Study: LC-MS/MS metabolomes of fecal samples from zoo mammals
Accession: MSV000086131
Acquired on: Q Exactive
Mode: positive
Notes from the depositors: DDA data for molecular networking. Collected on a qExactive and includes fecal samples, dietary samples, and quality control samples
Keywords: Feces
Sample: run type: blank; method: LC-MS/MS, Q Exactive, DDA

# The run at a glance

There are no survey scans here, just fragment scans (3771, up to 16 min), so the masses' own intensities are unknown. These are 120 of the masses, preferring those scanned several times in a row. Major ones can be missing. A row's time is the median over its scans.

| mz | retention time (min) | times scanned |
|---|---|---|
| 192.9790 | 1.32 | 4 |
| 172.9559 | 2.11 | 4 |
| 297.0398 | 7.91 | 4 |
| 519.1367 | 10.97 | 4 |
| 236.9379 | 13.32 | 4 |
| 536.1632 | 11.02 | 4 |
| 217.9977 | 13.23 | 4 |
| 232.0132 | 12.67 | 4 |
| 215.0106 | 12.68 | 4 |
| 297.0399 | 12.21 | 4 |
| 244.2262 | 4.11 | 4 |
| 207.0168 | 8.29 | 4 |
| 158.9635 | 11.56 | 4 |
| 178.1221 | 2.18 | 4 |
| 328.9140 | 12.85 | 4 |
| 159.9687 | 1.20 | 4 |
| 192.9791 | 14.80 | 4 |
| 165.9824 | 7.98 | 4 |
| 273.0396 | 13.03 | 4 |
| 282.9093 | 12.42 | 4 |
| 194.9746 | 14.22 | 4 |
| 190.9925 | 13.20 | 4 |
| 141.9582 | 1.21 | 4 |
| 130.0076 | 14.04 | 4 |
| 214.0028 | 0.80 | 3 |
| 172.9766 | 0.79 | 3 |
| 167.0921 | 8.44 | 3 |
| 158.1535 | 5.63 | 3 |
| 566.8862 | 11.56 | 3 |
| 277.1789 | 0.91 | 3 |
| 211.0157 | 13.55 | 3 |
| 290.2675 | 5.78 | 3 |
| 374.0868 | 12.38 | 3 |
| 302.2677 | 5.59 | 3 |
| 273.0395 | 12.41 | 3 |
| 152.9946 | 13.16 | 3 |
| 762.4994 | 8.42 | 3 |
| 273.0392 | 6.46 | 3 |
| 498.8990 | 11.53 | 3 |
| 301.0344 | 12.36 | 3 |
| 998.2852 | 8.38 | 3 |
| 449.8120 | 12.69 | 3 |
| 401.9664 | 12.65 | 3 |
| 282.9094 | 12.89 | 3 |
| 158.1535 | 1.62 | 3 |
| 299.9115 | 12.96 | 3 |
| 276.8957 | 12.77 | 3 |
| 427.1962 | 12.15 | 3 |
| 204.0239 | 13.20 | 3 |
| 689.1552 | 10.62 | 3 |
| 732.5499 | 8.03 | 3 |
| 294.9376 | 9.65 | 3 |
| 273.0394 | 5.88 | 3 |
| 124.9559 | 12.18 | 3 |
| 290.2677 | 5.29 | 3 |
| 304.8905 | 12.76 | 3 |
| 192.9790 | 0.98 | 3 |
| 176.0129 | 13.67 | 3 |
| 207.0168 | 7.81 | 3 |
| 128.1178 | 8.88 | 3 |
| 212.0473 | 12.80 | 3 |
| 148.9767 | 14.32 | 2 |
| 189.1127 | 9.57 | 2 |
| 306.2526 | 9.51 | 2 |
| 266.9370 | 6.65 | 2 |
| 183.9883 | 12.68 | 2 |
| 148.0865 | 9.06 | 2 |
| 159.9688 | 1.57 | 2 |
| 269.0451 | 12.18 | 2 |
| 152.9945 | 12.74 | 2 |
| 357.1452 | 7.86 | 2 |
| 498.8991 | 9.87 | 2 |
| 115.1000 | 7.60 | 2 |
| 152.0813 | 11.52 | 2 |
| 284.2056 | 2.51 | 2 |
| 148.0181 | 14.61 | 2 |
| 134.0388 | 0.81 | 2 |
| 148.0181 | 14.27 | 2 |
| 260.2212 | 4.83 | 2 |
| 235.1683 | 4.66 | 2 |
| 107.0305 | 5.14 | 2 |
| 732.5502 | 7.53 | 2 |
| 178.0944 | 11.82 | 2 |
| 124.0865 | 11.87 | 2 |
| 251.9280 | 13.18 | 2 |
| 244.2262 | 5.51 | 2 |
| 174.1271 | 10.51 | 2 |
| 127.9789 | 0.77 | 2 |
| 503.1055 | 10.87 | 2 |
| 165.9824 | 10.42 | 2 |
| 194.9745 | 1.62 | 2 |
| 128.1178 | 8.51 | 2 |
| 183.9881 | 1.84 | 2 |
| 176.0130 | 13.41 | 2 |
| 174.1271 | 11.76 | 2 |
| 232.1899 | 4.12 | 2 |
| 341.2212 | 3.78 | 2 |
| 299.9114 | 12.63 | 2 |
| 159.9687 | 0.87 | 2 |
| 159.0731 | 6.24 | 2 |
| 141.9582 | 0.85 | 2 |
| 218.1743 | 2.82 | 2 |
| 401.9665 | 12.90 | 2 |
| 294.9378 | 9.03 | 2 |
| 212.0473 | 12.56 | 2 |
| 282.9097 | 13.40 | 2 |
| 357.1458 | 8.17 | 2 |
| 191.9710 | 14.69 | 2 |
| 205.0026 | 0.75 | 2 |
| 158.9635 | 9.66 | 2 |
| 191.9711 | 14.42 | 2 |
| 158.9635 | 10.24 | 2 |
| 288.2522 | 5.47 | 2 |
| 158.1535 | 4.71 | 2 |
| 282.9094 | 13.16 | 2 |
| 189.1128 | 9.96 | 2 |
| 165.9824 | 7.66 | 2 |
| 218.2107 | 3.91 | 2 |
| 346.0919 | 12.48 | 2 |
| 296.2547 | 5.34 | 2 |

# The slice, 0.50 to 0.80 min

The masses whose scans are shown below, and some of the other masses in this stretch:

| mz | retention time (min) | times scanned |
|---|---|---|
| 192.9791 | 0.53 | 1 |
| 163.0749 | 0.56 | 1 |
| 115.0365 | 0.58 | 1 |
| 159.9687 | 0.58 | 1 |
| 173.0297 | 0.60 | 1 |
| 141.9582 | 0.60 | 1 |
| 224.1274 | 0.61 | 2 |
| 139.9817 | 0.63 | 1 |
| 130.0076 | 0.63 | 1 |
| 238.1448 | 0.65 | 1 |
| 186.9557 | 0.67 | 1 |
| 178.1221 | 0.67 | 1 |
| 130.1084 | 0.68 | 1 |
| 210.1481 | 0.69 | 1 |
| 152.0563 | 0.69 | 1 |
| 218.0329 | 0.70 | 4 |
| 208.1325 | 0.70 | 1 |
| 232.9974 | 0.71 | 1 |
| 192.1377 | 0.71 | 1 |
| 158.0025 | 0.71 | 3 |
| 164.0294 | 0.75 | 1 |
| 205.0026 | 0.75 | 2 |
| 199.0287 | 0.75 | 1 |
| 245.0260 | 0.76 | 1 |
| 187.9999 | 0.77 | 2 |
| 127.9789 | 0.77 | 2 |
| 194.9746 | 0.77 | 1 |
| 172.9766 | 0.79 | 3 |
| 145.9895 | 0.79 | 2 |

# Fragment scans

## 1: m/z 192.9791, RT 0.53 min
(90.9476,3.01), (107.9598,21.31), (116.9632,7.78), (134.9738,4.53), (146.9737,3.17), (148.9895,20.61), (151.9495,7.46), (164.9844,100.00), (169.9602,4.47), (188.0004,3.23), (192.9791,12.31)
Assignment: Likely inorganic or metal-containing ion.

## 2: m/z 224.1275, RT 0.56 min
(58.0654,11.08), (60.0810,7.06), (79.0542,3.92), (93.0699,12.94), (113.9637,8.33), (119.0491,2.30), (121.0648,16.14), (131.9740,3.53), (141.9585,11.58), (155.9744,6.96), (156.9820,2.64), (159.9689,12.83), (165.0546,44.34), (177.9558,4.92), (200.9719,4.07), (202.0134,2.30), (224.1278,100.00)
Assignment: The ion is C12H18NO3+.
Peaks: 58.0654 = C3H8N+; 60.0810 = C3H10N+; 79.0542 = C6H7+; 93.0699 = C7H9+; 119.0491 = C8H7O+; 121.0648 = C8H9O+; 165.0546 = C9H9O3+ loss of C3H9N; 224.1278 = C12H18NO3+ precursor

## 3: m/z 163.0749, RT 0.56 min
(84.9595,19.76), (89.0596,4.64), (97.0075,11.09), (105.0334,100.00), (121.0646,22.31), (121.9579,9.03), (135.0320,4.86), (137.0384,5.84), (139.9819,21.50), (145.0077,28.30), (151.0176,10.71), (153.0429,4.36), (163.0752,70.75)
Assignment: The ion is C10H11O2+.
Peaks: 105.0334 = C7H5O+ loss of C3H6O; 121.0646 = C8H9O+ loss of C2H2O; 163.0752 = C10H11O2+ precursor

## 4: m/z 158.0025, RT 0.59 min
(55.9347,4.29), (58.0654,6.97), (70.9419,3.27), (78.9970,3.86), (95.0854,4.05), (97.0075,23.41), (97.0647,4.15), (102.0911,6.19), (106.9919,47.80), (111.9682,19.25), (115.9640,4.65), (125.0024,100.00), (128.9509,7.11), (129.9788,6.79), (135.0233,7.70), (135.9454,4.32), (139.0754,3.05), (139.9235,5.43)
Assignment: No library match. No formula scored well.

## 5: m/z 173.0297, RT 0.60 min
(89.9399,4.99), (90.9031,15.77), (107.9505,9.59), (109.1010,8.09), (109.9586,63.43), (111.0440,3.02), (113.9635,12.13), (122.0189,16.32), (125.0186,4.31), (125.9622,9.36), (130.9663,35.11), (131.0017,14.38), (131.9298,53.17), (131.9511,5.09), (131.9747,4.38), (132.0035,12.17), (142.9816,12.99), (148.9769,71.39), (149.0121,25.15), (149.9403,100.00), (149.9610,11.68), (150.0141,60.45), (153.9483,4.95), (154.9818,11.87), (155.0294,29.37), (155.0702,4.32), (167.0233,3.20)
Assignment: Likely inorganic or metal-containing ion.

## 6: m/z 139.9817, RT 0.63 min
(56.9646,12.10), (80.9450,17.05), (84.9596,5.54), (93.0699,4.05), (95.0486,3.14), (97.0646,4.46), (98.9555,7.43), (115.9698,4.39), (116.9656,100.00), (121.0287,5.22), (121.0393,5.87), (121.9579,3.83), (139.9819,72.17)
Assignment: Likely inorganic or metal-containing ion.

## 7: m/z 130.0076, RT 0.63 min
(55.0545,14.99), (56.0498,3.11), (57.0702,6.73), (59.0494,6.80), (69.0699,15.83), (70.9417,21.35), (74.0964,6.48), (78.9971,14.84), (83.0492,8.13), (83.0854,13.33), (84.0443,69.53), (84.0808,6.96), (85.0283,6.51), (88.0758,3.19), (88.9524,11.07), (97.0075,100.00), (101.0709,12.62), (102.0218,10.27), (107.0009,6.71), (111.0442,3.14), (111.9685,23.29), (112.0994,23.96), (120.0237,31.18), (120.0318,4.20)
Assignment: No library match. No formula scored well. Small ions: 85.0283 C4H5O2+.

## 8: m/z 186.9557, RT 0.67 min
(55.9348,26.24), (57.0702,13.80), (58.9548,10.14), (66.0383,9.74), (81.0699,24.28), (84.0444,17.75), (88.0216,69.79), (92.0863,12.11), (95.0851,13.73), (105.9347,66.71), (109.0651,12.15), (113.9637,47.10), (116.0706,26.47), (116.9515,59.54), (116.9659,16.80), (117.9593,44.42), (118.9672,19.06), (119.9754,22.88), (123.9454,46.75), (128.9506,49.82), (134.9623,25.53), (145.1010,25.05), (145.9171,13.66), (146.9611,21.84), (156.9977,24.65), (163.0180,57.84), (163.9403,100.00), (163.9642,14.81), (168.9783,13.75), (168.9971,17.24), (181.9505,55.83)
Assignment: Likely inorganic or metal-containing ion.

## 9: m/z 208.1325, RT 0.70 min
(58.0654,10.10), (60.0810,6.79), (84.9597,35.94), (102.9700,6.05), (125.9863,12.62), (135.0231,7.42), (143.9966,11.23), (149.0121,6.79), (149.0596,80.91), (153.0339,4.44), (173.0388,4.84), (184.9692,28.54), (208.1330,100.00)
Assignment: Ion formula probably C12H18NO2+. This spectrum alone may not be enough to confirm it.
Peaks: 58.0654 = C3H8N+; 60.0810 = C3H10N+; 149.0596 = C9H9O2+ loss of C3H9N; 208.1330 = C12H18NO2+ precursor

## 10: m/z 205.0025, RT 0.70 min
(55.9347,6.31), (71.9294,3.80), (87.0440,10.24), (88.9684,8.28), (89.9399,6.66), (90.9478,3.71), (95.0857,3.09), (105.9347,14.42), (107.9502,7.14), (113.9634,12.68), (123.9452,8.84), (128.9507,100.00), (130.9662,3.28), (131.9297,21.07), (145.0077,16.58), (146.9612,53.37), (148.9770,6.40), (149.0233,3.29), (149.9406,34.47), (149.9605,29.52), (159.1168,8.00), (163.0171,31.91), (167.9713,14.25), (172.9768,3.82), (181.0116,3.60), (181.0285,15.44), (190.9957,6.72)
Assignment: Likely inorganic or metal-containing ion.

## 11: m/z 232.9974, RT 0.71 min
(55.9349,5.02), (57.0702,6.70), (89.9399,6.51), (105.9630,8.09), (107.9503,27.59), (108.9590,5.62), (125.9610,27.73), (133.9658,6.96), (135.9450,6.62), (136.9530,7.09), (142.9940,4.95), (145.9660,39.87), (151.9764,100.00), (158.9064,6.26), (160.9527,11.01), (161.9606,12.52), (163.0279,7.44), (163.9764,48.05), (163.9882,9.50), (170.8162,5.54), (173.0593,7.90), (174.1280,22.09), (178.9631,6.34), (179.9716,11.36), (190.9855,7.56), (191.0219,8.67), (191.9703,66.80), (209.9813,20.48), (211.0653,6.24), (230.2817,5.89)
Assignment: Likely inorganic or metal-containing ion.

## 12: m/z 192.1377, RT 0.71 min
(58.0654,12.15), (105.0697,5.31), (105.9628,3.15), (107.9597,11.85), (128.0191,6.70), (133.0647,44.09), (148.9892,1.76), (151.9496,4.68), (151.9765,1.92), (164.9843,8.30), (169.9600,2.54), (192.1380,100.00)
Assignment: The ion is C12H18NO+. A better scan would help confirm this.
Peaks: 58.0654 = C3H8N+; 105.0697 = C8H9+ loss of C4H9NO; 133.0647 = C9H9O+ loss of C3H9N; 192.1380 = C12H18NO+ precursor
Ranked candidates for C12H18NO [M]+: (4-acetylphenyl)methyl-trimethylazanium, CC(=O)c1ccc(C[N+](C)(C)C)cc1 (0.17); something else (0.83)

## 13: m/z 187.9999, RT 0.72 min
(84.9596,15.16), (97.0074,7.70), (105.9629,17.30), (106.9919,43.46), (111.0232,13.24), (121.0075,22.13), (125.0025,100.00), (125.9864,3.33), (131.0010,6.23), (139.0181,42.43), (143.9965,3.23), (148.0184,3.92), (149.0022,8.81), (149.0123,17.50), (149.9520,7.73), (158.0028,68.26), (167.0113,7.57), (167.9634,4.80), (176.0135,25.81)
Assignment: Likely inorganic or metal-containing ion. A better scan would help confirm this.

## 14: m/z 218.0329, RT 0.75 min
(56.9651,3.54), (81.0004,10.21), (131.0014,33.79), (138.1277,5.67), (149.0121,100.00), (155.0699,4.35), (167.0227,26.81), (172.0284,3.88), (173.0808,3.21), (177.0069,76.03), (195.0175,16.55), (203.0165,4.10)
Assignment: Likely metal adduct ion.

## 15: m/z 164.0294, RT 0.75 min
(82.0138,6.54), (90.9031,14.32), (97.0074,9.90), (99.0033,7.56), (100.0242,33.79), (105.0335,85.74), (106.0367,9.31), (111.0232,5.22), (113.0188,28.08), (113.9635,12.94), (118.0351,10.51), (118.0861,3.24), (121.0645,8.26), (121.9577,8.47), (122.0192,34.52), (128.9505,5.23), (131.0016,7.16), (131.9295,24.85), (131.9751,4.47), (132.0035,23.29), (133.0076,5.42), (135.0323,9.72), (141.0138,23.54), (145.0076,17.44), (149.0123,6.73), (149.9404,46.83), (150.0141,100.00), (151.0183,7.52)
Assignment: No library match. No formula scored well. Losses from the precursor: CH4O to 132.0035, C2H2O to 122.0192.

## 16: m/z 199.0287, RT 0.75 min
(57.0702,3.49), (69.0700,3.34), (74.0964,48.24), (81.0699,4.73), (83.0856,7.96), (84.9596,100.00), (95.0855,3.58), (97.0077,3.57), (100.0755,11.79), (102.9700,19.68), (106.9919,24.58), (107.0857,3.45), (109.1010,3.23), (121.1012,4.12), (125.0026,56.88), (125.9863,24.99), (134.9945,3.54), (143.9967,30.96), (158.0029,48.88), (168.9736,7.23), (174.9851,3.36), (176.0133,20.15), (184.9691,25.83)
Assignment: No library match. No formula scored well.

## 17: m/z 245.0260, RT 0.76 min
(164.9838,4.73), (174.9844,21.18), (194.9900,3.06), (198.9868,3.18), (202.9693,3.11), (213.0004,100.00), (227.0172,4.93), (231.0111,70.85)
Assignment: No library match. Ranked ion formulas (unconfirmed): C7H10NaO8+ 0.71; C13H9O3S+ 0.28. Top candidate: [M+Na]+ of C7H10O8. Under C7H10NaO8+: fragment formulas: 231.0111 C6H8NaO8+, 213.0004 C6H6NaO7+. Losses from the precursor: CH4O to 213.0004.

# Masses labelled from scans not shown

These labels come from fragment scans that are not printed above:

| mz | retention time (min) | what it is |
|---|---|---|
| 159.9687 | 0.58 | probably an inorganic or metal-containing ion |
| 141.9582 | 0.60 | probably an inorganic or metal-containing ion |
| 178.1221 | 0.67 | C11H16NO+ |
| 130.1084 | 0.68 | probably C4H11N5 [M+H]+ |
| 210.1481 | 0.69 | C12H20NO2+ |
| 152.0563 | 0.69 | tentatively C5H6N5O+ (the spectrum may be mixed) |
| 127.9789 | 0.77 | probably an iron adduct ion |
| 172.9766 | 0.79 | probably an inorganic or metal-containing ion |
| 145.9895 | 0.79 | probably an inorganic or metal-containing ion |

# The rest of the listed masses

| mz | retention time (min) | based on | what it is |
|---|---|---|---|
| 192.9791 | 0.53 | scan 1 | probably an inorganic or metal-containing ion |
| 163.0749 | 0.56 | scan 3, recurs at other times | C10H11O2+ (perhaps background, or a peak's tail) |
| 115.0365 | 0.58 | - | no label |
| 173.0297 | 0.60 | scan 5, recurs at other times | probably an inorganic or metal-containing ion (perhaps background, or a peak's tail) |
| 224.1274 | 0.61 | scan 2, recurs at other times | C12H18NO3+ (perhaps background, or a peak's tail) |
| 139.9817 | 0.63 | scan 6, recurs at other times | probably an inorganic or metal-containing ion (perhaps background, or a peak's tail) |
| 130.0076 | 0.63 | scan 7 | no label |
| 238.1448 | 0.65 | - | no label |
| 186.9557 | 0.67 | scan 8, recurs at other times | probably an inorganic or metal-containing ion (perhaps background, or a peak's tail) |
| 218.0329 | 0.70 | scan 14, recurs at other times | probably a metal adduct ion (perhaps background, or a peak's tail) |
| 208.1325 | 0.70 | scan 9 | tentatively C12H18NO2+ |
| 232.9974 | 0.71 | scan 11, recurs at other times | probably an inorganic or metal-containing ion (perhaps background, or a peak's tail) |
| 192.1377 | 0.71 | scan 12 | probably C12H18NO+ |
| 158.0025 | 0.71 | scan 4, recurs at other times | no label (perhaps background, or a peak's tail) |
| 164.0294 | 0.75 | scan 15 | no label |
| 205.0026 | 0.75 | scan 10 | probably an inorganic or metal-containing ion |
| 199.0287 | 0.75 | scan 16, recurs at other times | no label (perhaps background, or a peak's tail) |
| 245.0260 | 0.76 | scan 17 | no label |
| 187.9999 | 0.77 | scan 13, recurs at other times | probably an inorganic or metal-containing ion (perhaps background, or a peak's tail) |
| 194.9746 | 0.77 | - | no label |